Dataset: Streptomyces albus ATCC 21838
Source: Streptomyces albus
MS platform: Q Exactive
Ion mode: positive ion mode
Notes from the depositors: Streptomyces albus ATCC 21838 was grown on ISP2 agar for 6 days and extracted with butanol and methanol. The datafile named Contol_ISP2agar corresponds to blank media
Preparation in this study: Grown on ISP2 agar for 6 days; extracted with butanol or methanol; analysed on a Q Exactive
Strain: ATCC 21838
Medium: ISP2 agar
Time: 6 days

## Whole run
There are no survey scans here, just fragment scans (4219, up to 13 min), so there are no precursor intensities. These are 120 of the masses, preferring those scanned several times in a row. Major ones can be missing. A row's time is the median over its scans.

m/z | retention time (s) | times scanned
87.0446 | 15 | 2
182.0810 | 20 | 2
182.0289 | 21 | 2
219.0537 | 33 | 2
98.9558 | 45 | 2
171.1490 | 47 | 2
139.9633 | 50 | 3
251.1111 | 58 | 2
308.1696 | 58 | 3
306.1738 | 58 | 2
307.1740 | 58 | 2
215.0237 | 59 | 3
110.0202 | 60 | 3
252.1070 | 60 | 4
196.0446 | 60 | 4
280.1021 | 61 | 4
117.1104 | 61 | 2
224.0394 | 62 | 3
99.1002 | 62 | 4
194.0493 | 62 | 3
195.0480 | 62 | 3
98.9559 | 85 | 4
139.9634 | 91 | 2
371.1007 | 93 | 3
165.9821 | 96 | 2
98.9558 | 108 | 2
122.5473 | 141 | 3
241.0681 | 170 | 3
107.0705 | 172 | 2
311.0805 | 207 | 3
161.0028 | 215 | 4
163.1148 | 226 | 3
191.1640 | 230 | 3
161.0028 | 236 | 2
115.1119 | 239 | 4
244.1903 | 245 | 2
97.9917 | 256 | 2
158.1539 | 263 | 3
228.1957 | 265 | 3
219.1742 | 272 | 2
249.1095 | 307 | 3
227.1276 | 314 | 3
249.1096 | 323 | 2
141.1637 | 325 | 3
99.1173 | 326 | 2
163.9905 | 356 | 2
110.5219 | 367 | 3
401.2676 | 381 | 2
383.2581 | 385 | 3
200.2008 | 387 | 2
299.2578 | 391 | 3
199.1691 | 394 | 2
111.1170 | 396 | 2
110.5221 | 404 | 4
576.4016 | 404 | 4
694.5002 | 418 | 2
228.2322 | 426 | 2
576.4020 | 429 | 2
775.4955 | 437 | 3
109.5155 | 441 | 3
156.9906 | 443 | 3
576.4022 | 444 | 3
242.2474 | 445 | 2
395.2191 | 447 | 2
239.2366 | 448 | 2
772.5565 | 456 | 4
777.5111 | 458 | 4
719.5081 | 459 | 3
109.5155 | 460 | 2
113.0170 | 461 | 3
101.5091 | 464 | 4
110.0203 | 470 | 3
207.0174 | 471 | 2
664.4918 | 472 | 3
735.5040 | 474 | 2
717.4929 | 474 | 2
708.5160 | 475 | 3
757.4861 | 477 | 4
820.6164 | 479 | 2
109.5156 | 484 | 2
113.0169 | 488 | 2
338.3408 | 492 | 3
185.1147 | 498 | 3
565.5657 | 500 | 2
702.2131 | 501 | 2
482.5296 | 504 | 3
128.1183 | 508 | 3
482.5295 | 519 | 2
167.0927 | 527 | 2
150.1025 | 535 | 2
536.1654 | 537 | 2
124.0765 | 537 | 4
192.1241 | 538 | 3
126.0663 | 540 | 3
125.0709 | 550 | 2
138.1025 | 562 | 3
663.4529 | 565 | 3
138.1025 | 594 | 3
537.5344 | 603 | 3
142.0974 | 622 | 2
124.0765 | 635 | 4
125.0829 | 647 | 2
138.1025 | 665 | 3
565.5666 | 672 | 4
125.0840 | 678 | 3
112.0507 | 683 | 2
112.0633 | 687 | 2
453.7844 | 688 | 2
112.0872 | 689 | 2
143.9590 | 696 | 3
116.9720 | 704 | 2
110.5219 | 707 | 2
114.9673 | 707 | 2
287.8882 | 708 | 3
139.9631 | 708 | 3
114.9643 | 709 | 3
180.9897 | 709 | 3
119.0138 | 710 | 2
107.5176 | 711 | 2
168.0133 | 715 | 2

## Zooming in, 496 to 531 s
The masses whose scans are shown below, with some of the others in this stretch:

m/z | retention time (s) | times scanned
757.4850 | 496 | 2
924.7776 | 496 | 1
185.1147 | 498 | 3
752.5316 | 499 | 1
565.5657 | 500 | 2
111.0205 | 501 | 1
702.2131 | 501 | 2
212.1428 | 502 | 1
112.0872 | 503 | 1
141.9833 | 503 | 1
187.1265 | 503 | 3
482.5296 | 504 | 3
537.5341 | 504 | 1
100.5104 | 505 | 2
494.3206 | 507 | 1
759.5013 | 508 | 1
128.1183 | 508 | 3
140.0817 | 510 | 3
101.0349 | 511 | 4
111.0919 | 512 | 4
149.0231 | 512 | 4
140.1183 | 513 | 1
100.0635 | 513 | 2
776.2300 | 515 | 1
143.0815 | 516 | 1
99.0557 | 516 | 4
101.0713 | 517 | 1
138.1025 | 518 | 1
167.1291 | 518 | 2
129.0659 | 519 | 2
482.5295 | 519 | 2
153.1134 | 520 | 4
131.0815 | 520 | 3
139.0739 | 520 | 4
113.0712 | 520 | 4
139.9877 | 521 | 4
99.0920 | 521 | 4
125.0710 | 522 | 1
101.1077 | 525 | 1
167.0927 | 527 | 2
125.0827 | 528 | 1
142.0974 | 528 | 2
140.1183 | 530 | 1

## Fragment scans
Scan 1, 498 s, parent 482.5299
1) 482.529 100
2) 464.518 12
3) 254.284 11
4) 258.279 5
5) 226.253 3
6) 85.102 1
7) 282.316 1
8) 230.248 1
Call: Ion C32H68NO+, likely [M+H]+ of C32H67NO; structure open. (p = 0.81).
Ranked candidates for C32H67NO [M+H]+:
N-hexadecylhexadecan-1-amine oxide, CCCCCCCCCCCCCCCC[NH+]([O-])CCCCCCCCCCCCCCCC: 0.43
other: 0.57
Fragment ions:
482.529 = precursor
464.518 = C32H66N+
282.316 = C19H40N+
258.279 = C16H36NO+
254.284 = C17H36N+
230.248 = C14H32NO+
226.253 = C15H32N+
85.102 = C6H13+

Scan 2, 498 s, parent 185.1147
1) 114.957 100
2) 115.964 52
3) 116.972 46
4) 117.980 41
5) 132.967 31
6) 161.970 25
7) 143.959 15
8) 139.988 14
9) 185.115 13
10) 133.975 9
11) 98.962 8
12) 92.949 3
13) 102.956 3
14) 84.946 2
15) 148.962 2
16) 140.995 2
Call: Reads as inorganic or metal-containing ion. (p = 0.80)

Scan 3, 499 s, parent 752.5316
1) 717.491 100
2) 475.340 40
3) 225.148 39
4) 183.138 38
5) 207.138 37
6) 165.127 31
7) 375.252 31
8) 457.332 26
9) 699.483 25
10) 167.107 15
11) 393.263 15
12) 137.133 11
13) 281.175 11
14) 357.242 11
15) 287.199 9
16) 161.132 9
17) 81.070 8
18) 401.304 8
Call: The ion is C42H74NO10+. (p = 0.99). Likely class: Prenol lipids.
Fragment ions:
699.483 = C42H67O8+
475.340 = C29H47O5+
457.332 = C29H45O4+
401.304 = C26H41O3+
393.263 = C23H37O5+
375.252 = C23H35O4+
357.242 = C23H33O3+
281.175 = C16H25O4+
225.148 = C13H21O3+
207.138 = C13H19O2+
183.138 = C11H19O2+
167.107 = C10H15O2+
165.127 = C11H17O+
137.133 = C10H17+
81.070 = C6H9+

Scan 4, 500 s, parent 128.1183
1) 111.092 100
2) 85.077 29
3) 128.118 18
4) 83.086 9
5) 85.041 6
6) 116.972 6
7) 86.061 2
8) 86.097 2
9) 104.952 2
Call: Ion C6H14N3+, likely [M+H]+ of C6H13N3; structure open. (p = 0.97).
Fragment ions:
128.118 = precursor
111.092 = C6H11N2+
85.077 = C4H9N2+

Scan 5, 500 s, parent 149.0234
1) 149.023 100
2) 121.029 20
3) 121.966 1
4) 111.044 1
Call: The ion is C8H5O3+. (p = 0.98).
Fragment ions:
149.023 = precursor
121.029 = C7H5O2+

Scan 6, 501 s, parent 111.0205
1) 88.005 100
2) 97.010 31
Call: Ion C2H8O3P+, likely [M+H]+ of C2H7O3P; structure open. Some main peaks are unassigned, so the spectrum may be mixed.

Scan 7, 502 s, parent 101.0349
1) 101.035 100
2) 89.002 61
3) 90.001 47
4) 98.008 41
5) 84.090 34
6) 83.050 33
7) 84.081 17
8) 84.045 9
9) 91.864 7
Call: No confident formula. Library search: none.

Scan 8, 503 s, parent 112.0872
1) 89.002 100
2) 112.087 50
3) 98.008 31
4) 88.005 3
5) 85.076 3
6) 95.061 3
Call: Ion C5H10N3+, likely [M+H]+ of C5H9N3; structure open. Some main peaks are unassigned, so the spectrum may be mixed.

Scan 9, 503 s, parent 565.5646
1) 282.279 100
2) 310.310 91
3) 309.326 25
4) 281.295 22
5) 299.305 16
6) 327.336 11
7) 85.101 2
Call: [M+H]+ of C36H72N2O2; a weak lead is N-[2-(hexadecanoylamino)ethyl]octadecanamide, CCCCCCCCCCCCCCCCCC(=O)NCCNC(=O)CCCCCCCCCCCCCCC or something close to it. (p = 0.52). Likely class: Fatty Acyls.
Ranked candidates for C36H72N2O2 [M+H]+:
N-[2-(hexadecanoylamino)ethyl]octadecanamide, CCCCCCCCCCCCCCCCCC(=O)NCCNC(=O)CCCCCCCCCCCCCCC: 0.43
other: 0.57
Fragment ions:
327.336 = C20H43N2O+
310.310 = C20H40NO+
309.326 = C20H41N2+
299.305 = C18H39N2O+
282.279 = C18H36NO+
281.295 = C18H37N2+

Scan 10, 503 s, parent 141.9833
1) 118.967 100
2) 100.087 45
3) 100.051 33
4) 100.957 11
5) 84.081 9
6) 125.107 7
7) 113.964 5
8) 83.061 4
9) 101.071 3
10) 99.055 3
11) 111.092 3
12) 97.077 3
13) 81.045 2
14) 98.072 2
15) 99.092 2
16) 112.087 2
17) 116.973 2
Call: No confident formula. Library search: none.

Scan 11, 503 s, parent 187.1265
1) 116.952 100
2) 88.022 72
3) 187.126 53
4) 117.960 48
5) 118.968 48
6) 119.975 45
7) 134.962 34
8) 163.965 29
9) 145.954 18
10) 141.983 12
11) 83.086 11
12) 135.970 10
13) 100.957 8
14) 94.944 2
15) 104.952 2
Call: Best ion formula, uncertain: C9H19N2S+. Some main peaks are unassigned, so the spectrum may be mixed.

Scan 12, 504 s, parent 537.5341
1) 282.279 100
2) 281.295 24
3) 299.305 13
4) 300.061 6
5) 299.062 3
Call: [M+H]+ of C34H68N2O2; probably N-[2-(hexadecanoylamino)ethyl]hexadecanamide, CCCCCCCCCCCCCCCC(=O)NCCNC(=O)CCCCCCCCCCCCCCC or a near isomer. (p = 0.73). Likely class: Fatty Acyls.
Fragment ions:
299.305 = C18H39N2O+
282.279 = C18H36NO+
281.295 = C18H37N2+

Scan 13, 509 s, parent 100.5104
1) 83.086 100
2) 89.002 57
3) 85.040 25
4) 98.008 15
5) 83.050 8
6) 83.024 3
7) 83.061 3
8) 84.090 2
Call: No confident formula. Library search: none.

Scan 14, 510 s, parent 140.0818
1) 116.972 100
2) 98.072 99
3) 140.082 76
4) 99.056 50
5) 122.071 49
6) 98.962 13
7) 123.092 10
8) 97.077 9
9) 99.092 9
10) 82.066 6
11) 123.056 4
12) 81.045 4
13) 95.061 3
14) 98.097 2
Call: The ion is C6H10N3O+. (p = 0.99). Likely class: Organonitrogen compounds.
Fragment ions:
140.082 = precursor
123.056 = C6H7N2O+
122.071 = C6H8N3+
99.056 = C4H7N2O+
98.072 = C4H8N3+
97.077 = C5H9N2+
82.066 = C5H8N+
81.045 = C4H5N2+

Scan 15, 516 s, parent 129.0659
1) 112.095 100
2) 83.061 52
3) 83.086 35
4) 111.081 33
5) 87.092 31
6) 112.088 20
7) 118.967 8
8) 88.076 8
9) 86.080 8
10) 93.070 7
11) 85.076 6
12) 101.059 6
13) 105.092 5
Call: Best ion formula, uncertain: C5H9N2O2+. Some main peaks are unassigned, so the spectrum may be mixed.

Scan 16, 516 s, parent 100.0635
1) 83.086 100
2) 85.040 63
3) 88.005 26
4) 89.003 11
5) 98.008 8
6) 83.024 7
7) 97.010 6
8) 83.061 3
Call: Low-mass fragments fit 85.040 C3H5N2O+. No confident formula. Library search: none.

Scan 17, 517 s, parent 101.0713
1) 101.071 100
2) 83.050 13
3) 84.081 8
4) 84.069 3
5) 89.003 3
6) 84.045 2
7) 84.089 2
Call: The ion is C4H9N2O+. May be an in-source fragment.

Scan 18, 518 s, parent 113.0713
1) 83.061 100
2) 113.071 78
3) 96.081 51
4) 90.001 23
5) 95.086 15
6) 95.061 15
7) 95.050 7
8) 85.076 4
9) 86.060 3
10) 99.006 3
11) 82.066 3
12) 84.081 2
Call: Ion C5H9N2O+, likely [M+H]+ of C5H8N2O; structure open. (p = 0.85).
Ranked candidates for C5H8N2O [M+H]+:
(1-methylpyrazol-4-yl)methanol, Cn1cc(CO)cn1: 0.07
2H-pyrimidin-1-ylmethanol, OCN1C=CC=NC1: 0.05
(2-methylpyrazol-3-yl)methanol, Cn1nccc1CO: 0.04
(4-methylpyrazol-1-yl)methanol, Cc1cnn(CO)c1: 0.04
other: 0.80
Fragment ions:
113.071 = precursor
95.061 = C5H7N2+
83.061 = C4H7N2+

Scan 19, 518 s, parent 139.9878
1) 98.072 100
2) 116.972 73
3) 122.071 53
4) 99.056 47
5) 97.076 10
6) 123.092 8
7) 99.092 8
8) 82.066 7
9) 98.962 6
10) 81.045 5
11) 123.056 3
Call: No confident formula. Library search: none.

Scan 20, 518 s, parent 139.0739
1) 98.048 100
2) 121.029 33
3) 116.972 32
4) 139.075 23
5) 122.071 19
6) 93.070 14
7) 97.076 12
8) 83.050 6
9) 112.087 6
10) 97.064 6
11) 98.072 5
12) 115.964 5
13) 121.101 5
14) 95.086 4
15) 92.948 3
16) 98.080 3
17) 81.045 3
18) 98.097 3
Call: Low-mass fragments fit 122.071 C6H8N3+, 97.076 C5H9N2+, 93.070 C7H9+, 83.050 C5H7O+. No confident formula. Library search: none.

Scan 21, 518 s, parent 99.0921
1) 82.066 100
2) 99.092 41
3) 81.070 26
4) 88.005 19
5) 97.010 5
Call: Best ion formula, uncertain: C5H11N2+. (p = 0.67).
Fragment ions:
99.092 = precursor
82.066 = C5H8N+

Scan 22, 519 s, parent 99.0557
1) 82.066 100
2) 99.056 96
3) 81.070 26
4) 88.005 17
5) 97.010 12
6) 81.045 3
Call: The ion is C4H7N2O+. May be an in-source fragment. Some main peaks are unassigned, so the spectrum may be mixed.

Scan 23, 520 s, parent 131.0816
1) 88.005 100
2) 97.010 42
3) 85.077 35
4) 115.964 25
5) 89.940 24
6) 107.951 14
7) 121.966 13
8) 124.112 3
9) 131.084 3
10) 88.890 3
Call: Best ion formula, uncertain: C5H11N2O2+. Some main peaks are unassigned, so the spectrum may be mixed.

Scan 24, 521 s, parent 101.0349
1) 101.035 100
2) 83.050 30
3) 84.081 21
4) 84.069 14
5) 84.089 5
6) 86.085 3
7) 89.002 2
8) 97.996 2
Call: No confident formula. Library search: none.

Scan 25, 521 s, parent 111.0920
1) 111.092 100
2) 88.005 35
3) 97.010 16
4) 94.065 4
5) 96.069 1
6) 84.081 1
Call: Best ion formula, uncertain: C6H11N2+. This scan alone may not settle the call.

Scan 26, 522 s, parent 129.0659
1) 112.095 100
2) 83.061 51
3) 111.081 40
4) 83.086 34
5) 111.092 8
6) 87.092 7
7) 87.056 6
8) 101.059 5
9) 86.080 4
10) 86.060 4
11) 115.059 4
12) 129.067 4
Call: Best ion formula, uncertain: C5H9N2O2+. Some main peaks are unassigned, so the spectrum may be mixed.

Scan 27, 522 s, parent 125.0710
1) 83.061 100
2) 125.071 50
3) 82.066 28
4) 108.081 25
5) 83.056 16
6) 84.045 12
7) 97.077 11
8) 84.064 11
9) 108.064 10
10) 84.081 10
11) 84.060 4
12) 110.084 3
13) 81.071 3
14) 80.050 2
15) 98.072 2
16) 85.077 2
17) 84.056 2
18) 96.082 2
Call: Best ion formula, uncertain: C6H9N2O+. May be an in-source fragment. (p = 0.64).
Fragment ions:
125.071 = precursor
97.077 = C5H9N2+
84.045 = C4H6NO+
83.061 = C4H7N2+
82.066 = C5H8N+

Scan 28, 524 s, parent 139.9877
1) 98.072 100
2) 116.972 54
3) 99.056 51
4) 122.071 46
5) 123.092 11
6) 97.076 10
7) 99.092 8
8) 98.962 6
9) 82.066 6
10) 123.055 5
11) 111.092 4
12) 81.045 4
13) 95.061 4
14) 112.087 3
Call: No confident formula. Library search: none.

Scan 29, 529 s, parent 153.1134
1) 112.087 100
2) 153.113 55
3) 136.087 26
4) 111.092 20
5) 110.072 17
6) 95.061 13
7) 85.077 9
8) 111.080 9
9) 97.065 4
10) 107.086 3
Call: The ion is C7H13N4+. (p = 1.00).
Fragment ions:
153.113 = precursor
136.087 = C7H10N3+
112.087 = C5H10N3+
111.092 = C6H11N2+
110.072 = C5H8N3+
95.061 = C5H7N2+
85.077 = C4H9N2+

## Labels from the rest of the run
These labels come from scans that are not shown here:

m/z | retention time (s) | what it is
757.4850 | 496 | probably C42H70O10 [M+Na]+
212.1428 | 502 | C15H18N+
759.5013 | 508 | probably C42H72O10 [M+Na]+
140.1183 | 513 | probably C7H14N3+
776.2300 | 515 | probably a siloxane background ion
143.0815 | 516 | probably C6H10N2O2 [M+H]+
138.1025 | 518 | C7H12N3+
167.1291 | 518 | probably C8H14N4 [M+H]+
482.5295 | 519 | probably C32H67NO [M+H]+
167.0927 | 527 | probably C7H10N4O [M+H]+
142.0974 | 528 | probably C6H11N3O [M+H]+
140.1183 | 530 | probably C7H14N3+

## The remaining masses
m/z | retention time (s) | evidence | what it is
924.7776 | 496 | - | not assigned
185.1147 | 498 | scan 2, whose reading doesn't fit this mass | not assigned
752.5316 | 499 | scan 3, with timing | probably [M+NH4]+ of the molecule that gives 757.4850 (C42H70O10)
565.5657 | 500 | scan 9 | tentatively N-[2-(hexadecanoylamino)ethyl]octadecanamide or an isomer, C36H72N2O2 [M+H]+, usually a lab contaminant
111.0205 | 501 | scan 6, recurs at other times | probably C2H7O3P [M+H]+ (the spectrum may be mixed) (perhaps background, or a peak's tail)
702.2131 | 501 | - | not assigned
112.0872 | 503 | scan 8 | probably C5H9N3 [M+H]+ (the spectrum may be mixed)
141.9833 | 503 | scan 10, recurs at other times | not assigned (perhaps background, or a peak's tail)
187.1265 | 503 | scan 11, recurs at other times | tentatively C9H19N2S+ (the spectrum may be mixed) (perhaps background, or a peak's tail)
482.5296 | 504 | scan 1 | probably C32H67NO [M+H]+
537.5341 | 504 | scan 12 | likely N-[2-(hexadecanoylamino)ethyl]hexadecanamide or an isomer, C34H68N2O2 [M+H]+, usually a lab contaminant
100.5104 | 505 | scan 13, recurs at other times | not assigned (perhaps background, or a peak's tail)
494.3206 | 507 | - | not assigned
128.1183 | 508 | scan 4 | probably C6H13N3 [M+H]+
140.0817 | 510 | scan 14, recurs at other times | C6H10N3O+ (perhaps background, or a peak's tail)
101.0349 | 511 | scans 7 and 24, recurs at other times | not assigned (perhaps background, or a peak's tail)
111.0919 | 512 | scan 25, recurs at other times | tentatively C6H11N2+ (perhaps background, or a peak's tail)
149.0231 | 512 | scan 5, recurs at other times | C8H5O3+ (perhaps background, or a peak's tail)
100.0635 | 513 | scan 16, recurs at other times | not assigned (perhaps background, or a peak's tail)
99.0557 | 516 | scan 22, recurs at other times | probably C4H7N2O+ (the spectrum may be mixed) (perhaps background, or a peak's tail)
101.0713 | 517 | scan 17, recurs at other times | probably C4H9N2O+ (perhaps background, or a peak's tail)
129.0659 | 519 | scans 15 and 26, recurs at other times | tentatively C5H9N2O2+ (the spectrum may be mixed) (perhaps background, or a peak's tail)
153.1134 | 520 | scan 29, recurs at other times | C7H13N4+ (perhaps background, or a peak's tail)
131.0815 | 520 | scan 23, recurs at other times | tentatively C5H11N2O2+ (the spectrum may be mixed) (perhaps background, or a peak's tail)
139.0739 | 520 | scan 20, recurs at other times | not assigned (perhaps background, or a peak's tail)
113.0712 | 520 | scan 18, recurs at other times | probably C5H8N2O [M+H]+ (perhaps background, or a peak's tail)
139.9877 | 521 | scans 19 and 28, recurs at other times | not assigned (perhaps background, or a peak's tail)
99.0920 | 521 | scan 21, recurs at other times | tentatively C5H11N2+ (perhaps background, or a peak's tail)
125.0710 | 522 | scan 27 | tentatively C6H9N2O+
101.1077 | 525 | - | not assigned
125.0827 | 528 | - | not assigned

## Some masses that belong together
- At 496 s, 2 masses probably come from one molecule, C42H70O10: 757.4850 [M+Na]+ and 752.5316 [M+NH4]+.